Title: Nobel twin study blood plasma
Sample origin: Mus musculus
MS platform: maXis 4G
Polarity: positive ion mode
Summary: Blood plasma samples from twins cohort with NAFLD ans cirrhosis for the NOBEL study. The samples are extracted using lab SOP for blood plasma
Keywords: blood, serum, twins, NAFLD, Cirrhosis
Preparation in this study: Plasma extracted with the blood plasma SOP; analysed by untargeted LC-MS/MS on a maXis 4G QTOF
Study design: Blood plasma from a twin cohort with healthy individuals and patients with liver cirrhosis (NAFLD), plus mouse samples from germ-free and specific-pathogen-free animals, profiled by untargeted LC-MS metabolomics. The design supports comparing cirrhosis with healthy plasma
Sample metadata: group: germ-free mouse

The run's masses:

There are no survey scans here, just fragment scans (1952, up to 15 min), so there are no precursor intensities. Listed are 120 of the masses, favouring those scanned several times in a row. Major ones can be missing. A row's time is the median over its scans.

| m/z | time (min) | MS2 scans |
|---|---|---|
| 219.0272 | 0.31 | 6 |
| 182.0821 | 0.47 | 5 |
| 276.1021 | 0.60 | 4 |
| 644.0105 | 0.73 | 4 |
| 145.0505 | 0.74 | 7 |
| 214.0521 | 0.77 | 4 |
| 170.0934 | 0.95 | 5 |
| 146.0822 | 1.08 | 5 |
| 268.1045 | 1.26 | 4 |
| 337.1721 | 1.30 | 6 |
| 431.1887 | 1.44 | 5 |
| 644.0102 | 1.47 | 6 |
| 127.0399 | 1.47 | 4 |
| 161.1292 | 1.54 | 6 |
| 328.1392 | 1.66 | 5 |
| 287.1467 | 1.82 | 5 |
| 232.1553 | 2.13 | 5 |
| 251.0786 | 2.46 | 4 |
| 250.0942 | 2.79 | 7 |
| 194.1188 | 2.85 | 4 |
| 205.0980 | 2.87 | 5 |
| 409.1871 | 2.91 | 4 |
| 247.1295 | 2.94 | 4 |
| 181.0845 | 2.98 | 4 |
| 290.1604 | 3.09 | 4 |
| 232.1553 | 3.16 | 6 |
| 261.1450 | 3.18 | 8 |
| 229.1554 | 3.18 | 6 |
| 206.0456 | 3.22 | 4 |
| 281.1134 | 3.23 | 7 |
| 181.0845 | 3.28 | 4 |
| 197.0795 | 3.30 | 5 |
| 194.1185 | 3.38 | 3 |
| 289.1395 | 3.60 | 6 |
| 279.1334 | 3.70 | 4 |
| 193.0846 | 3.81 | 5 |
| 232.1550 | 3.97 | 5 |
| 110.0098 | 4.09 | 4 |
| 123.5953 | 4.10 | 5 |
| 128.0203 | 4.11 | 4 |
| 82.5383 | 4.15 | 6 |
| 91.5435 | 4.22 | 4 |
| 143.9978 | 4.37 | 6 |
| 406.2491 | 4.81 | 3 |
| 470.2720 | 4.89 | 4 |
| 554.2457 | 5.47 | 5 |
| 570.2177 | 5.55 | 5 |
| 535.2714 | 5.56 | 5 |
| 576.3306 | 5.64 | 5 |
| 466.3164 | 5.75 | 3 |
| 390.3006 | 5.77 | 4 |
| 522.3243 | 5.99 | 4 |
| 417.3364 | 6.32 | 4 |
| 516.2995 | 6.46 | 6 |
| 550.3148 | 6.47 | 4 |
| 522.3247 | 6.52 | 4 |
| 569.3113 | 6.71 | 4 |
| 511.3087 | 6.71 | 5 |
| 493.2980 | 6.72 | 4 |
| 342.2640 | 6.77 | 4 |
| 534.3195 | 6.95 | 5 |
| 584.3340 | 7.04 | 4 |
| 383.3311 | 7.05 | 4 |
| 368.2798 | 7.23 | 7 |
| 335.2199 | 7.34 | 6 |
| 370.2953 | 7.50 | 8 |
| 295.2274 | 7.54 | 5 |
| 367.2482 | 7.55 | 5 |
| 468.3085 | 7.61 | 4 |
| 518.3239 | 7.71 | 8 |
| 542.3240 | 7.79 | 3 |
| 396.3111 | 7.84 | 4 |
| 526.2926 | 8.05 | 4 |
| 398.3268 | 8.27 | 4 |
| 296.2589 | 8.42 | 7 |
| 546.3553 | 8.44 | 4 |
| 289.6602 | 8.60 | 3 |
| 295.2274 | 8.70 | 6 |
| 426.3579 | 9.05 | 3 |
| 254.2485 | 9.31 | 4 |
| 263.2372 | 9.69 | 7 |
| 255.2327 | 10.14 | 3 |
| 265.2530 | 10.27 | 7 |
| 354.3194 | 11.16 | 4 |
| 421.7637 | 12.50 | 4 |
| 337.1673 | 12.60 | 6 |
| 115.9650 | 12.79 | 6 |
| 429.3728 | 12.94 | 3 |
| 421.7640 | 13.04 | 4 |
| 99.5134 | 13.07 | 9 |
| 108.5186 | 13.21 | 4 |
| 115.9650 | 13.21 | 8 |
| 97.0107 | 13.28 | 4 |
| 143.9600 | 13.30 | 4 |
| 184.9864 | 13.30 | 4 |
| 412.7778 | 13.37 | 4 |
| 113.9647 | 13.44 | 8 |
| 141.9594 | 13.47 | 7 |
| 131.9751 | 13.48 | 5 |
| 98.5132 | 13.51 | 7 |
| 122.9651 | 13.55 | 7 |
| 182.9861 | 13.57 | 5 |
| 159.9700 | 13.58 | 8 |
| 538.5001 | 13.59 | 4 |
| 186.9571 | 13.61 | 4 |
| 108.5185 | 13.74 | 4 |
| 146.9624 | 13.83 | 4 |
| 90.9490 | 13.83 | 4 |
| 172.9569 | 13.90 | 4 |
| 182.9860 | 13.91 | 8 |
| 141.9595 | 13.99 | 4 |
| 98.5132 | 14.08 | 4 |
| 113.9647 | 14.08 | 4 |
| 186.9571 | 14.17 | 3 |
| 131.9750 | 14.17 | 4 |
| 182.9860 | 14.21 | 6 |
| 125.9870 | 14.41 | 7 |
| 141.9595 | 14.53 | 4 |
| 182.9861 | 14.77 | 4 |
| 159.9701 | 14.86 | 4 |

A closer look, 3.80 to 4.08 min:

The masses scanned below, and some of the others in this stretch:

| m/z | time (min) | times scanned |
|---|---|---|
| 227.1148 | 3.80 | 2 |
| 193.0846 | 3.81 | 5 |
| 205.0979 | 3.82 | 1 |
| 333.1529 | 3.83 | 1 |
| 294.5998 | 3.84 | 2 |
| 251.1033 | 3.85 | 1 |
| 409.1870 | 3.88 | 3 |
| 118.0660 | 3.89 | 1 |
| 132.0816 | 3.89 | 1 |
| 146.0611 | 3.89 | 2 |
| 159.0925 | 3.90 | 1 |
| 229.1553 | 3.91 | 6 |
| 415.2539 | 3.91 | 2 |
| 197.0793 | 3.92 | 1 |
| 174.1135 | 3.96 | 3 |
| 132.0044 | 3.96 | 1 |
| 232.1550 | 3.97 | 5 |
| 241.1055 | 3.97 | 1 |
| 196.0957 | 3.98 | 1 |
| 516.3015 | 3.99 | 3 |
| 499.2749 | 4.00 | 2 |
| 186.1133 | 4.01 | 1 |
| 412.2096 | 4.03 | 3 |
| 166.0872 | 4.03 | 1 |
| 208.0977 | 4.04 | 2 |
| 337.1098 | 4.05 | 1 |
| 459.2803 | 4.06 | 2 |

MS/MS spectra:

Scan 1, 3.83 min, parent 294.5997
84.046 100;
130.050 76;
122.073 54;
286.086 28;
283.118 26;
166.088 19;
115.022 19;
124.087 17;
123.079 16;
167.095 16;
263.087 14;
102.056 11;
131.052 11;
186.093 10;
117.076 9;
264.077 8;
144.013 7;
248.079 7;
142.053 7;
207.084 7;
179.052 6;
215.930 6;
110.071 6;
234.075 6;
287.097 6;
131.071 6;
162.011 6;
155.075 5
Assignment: By mass alone: 84.046 C4H6NO+. Possible markers: 84.046 (glutamate or glutamine fragment).

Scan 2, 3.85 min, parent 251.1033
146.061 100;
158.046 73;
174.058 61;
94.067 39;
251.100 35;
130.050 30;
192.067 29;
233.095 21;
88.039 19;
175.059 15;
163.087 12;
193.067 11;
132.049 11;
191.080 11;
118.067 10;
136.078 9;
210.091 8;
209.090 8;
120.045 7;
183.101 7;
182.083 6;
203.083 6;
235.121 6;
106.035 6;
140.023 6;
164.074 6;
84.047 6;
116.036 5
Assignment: [M+H]+ of C12H14N2O4; a weak lead is 2-acetamido-4-(2-aminophenyl)-4-oxobutanoic acid, CC(=O)NC(CC(=O)c1ccccc1N)C(=O)O or something close to it. A better scan would help confirm this.
Structure candidates for C12H14N2O4 [M+H]+, most likely first: 2-acetamido-4-(2-aminophenyl)-4-oxobutanoic acid, CC(=O)NC(CC(=O)c1ccccc1N)C(=O)O (31%) | other (69%)
Peaks: 233.095: C12H13N2O3+ (loss of H2O) | 203.083: C11H11N2O2+ (loss of CH4O2) | 192.067: C10H10NO3+ (loss of C2H5NO) | 182.083: C9H12NO3+ (loss of C3H3NO) | 158.046: C6H8NO4+ (loss of C6H7N) | 146.061: C9H8NO+ | 130.050: C5H8NO3+ | 120.045: C7H6NO+ | 118.067: C8H8N+ | 116.036: C4H6NO3+ | 88.039: C3H6NO2+

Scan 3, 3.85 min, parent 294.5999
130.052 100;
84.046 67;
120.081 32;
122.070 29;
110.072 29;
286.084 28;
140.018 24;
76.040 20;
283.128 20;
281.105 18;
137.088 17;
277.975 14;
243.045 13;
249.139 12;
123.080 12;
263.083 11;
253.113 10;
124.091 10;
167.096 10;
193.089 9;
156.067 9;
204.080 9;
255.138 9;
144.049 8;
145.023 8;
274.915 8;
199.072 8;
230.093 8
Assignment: By mass alone: 84.046 C4H6NO+, 76.040 C2H6NO2+. Possible markers: 84.046 (glutamate or glutamine fragment).

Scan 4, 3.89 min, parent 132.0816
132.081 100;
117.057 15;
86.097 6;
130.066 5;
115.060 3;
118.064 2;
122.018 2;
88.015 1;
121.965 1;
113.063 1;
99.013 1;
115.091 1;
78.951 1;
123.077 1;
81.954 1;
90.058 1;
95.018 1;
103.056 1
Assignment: Ion formula probably C9H10N+. May be an in-source fragment.

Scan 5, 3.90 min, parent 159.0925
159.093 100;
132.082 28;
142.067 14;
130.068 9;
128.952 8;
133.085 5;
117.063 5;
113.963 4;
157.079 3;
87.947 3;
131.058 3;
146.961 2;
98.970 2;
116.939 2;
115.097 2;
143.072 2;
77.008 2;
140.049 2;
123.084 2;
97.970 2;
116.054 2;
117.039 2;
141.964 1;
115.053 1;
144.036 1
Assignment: Ion formula probably C10H11N2+. May be an in-source fragment.
Peaks: 159.093: C10H11N2+ precursor | 142.067: C10H8N+ (loss of NH3) | 132.082: C9H10N+ (loss of HCN)

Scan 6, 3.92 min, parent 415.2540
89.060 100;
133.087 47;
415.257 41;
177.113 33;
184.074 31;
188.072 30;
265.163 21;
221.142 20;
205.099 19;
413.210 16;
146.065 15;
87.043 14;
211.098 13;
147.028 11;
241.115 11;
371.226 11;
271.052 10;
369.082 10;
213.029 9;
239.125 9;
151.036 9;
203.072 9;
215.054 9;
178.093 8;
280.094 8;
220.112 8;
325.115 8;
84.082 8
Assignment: By mass alone: 89.060 C4H9O2+. Possible markers: 89.060 (polyethylene glycol unit). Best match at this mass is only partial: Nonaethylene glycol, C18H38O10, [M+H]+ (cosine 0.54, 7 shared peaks).

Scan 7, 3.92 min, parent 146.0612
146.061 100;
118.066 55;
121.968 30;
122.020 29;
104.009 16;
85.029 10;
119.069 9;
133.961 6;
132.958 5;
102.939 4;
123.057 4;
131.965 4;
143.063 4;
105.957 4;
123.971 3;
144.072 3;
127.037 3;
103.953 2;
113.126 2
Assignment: By mass alone: 118.066 C8H8N+.

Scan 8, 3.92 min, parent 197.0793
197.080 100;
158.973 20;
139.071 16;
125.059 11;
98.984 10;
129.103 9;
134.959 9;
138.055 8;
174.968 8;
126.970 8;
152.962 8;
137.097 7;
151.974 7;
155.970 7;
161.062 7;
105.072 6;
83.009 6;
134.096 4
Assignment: Not annotated.

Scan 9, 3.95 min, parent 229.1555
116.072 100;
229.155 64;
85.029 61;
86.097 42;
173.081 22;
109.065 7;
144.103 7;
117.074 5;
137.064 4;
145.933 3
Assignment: Ranked ion formulas (unconfirmed): C11H21N2O3+ 0.72. The first would be C11H20N2O3 as [M+H]+. If C11H21N2O3+: fragment formulas: 144.103 C7H14NO2+, 116.072 C5H10NO2+, 109.065 C7H9O+, 86.097 C5H12N+, 85.029 C4H5O2+.

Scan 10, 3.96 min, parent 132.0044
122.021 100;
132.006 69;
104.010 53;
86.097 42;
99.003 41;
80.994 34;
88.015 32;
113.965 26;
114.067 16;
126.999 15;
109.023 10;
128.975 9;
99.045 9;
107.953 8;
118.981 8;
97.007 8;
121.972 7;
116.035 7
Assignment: Precursor loses CO to 104.010, CO2 to 88.015.

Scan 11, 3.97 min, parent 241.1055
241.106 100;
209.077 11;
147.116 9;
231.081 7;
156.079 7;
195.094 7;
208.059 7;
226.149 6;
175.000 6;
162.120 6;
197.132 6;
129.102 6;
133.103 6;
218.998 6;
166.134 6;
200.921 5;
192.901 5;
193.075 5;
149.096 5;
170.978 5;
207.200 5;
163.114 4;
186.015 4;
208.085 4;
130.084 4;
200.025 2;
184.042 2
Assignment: Not annotated.

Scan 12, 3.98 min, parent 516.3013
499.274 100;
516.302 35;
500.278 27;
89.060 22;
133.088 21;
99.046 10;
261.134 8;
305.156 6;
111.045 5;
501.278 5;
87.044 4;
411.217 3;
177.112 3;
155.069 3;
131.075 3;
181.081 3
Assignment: Ion formula probably C26H46NO7S+. A better scan would help confirm this.
Peaks: 516.302: C26H46NO7S+ precursor | 499.274: C26H43O7S+ (loss of NH3) | 111.045: C6H7O2+ | 99.046: C5H7O2+ | 87.044: C4H7O2+

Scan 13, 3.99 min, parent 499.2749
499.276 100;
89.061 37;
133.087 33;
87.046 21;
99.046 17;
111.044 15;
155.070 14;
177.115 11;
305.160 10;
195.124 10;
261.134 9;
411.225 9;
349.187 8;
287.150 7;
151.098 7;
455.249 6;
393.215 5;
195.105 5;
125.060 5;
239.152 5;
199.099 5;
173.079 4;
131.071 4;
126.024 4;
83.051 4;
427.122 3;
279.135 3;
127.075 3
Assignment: Ion formula probably C22H43O12+.
Structure candidates for C22H42O12 [M+H]+, most likely first: O=C(CCCCC(=O)OCCOCCOCCOCCO)OCCOCCOCCOCCO (14%) | CC(=O)OCCOCCOCCOCCOCCOCCOCCOCCOCCOC(C)=O (7%) | O=C(O)CCCCC(=O)OCCOCCOCCOCCOCCOCCOCCOCCO (7%) | OCCOCCOCCOCCOC1COC2C(OCCOCCOCCOCCO)COC12 (5%) | other (67%)
Peaks: 499.276: C22H43O12+ precursor | 411.225: C18H35O10+ (loss of C4H8O2) | 393.215: C18H33O9+ | 349.187: C16H29O8+ | 261.134: C12H21O6+ | 239.152: C10H23O6+ | 195.124: C8H19O5+ | 151.098: C6H15O4+ | 133.087: C6H13O3+ | 131.071: C6H11O3+ | 125.060: C7H9O2+ | 111.044: C6H7O2+ | 89.061: C4H9O2+

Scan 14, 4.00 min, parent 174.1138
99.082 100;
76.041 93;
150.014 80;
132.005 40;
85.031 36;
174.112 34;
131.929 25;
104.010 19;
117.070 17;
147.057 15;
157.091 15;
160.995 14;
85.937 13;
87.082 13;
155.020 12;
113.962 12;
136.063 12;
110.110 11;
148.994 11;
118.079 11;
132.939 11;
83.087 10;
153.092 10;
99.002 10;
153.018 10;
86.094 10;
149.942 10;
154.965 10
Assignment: Precursor loses C2H5NO2 to 99.082. By mass alone: 117.070 C9H9+, 99.082 C6H11O+.

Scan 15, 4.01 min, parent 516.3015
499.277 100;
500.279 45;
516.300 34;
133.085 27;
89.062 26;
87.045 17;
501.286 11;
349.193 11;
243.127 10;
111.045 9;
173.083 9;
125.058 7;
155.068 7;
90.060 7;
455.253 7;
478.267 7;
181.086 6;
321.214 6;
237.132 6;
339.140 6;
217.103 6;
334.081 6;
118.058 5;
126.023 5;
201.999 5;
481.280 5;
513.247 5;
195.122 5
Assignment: Ion formula probably C26H46NO7S+. A better scan would help confirm this.
Structure candidates for C26H45NO7S [M+H]+, most likely first: taurohyocholic acid, CC(CCC(=O)NCCS(=O)(=O)O)C1CCC2C3C(O)C(O)C4CC(O)CCC4(C)C3CCC12C (13%) | CC(CCC(=O)NCCS(=O)(=O)O)C1CCC2C3(O)CCC4CC(O)CCC4(C)C3CC(O)C12C (8%) | other (79%)
Peaks: 516.300: C26H46NO7S+ precursor | 499.277: C26H43O7S+ (loss of NH3) | 237.132: C14H21OS+ | 217.103: C17H13+ | 201.999: C6H4NO7+ | 195.122: C12H19S+ | 173.083: C8H13O4+ | 126.023: C2H8NO3S+ | 111.045: C6H7O2+ | 87.045: C4H7O2+

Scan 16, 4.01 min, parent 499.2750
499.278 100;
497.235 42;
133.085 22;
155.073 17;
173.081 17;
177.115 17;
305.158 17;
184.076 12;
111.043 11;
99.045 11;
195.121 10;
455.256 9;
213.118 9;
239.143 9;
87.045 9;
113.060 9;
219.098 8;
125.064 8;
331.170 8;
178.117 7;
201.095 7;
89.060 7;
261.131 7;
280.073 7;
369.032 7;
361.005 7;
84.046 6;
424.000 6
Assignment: Ion formula probably C22H43O12+. A better scan would help confirm this.

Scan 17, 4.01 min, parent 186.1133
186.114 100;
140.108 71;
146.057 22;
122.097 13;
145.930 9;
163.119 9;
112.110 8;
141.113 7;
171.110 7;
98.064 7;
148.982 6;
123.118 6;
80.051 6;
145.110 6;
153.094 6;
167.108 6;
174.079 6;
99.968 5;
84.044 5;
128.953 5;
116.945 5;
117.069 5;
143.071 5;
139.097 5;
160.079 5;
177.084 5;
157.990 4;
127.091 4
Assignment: Ion formula probably C9H16NO3+.
Peaks: 186.114: C9H16NO3+ precursor | 143.071: C7H11O3+ (loss of C2H5N) | 140.108: C8H14NO+ (loss of CH2O2) | 122.097: C8H12N+ (loss of CH2O2 + H2O) | 84.044: C4H6NO+

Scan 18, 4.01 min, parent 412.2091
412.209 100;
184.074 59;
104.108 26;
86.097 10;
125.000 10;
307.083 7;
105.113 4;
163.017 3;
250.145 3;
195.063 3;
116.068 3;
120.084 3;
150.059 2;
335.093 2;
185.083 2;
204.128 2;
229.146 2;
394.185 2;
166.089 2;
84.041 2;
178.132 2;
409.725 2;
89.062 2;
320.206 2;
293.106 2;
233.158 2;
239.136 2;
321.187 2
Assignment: By mass alone: 104.108 C5H14NO+, 86.097 C5H12N+. Possible markers: 104.108 (choline).

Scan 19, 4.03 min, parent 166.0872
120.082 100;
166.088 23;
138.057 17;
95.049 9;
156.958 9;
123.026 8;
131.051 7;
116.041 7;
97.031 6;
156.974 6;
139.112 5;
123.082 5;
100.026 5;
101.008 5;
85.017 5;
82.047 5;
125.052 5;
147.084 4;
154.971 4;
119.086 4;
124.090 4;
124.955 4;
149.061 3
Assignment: Likely formula C9H11NO2 ([M+H]+, ion C9H12NO2+). A better scan would help confirm this.
Structure candidates for C9H11NO2 [M+H]+, most likely first: benzocaine, CCOC(=O)c1ccc(N)cc1 (28%) | Ethyl 3-aminobenzoate, CCOC(=O)c1cccc(N)c1 (11%) | ethyl 4-iminocyclohexa-1,5-diene-1-carboxylate, CCOC(=O)C1=CCC(=N)C=C1 (9%) | other (52%)
Peaks: 166.088: C9H12NO2+ precursor | 131.051: C9H7O+ (loss of H2O + NH3) | 123.082: C8H11O+ (loss of HNCO) | 120.082: C8H10N+ (loss of CH2O2) | 95.049: C6H7O+ (loss of C3H5NO)

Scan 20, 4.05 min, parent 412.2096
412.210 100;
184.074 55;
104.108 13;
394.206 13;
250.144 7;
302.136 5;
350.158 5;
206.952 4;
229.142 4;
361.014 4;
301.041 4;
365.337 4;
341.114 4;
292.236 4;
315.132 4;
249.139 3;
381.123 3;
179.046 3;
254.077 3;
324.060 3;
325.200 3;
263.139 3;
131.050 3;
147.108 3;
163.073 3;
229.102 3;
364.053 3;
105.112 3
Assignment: Ion formula probably C17H35NO8P+. Class: Glycerophospholipids.
Peaks: 412.210: C17H35NO8P+ precursor | 184.074: C5H15NO4P+ | 131.050: C9H7O+ | 104.108: C5H14NO+

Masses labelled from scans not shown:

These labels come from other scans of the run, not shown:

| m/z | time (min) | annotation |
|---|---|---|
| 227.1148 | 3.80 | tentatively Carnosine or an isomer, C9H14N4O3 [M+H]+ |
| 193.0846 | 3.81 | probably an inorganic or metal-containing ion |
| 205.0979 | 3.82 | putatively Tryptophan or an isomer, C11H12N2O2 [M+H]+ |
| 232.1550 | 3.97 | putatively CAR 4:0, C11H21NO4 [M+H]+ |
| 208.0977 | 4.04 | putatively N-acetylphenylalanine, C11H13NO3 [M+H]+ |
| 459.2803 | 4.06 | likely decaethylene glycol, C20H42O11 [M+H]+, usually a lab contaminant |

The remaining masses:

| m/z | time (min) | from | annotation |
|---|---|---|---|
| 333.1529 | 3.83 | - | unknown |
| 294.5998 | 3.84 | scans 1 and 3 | unknown |
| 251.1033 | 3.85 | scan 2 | tentatively 2-acetamido-4-(2-aminophenyl)-4-oxobutanoic acid or an isomer, C12H14N2O4 [M+H]+ |
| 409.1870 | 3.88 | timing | probably [2M+H]+ of the molecule that gives 205.0979 (putatively Tryptophan or an isomer) |
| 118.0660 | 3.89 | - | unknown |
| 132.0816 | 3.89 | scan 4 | tentatively C9H10N+ |
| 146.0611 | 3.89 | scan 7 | unknown |
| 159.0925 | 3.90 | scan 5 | tentatively C10H11N2+ |
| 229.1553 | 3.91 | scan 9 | unknown |
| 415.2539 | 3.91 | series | likely a PEG-type polymer or detergent, one of a series 44.026 Da apart in neutral mass |
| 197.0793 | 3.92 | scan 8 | unknown |
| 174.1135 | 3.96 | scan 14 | unknown |
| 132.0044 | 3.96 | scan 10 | unknown |
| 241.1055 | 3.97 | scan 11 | unknown |
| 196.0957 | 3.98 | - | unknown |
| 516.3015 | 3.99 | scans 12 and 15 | tentatively C26H46NO7S+, in a PEG-type series, so probably a contaminant |
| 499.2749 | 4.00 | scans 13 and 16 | tentatively C22H43O12+, in a PEG-type series, so probably a contaminant |
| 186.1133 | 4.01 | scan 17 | tentatively C9H16NO3+ |
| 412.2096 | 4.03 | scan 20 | tentatively C17H35NO8P+ |
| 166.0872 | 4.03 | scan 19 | probably C9H11NO2 [M+H]+ |
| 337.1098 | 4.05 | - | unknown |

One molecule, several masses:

- At 3.82 min, 2 masses probably come from one molecule, putatively Tryptophan or an isomer (C11H12N2O2): 205.0979 [M+H]+ and 409.1870 [2M+H]+.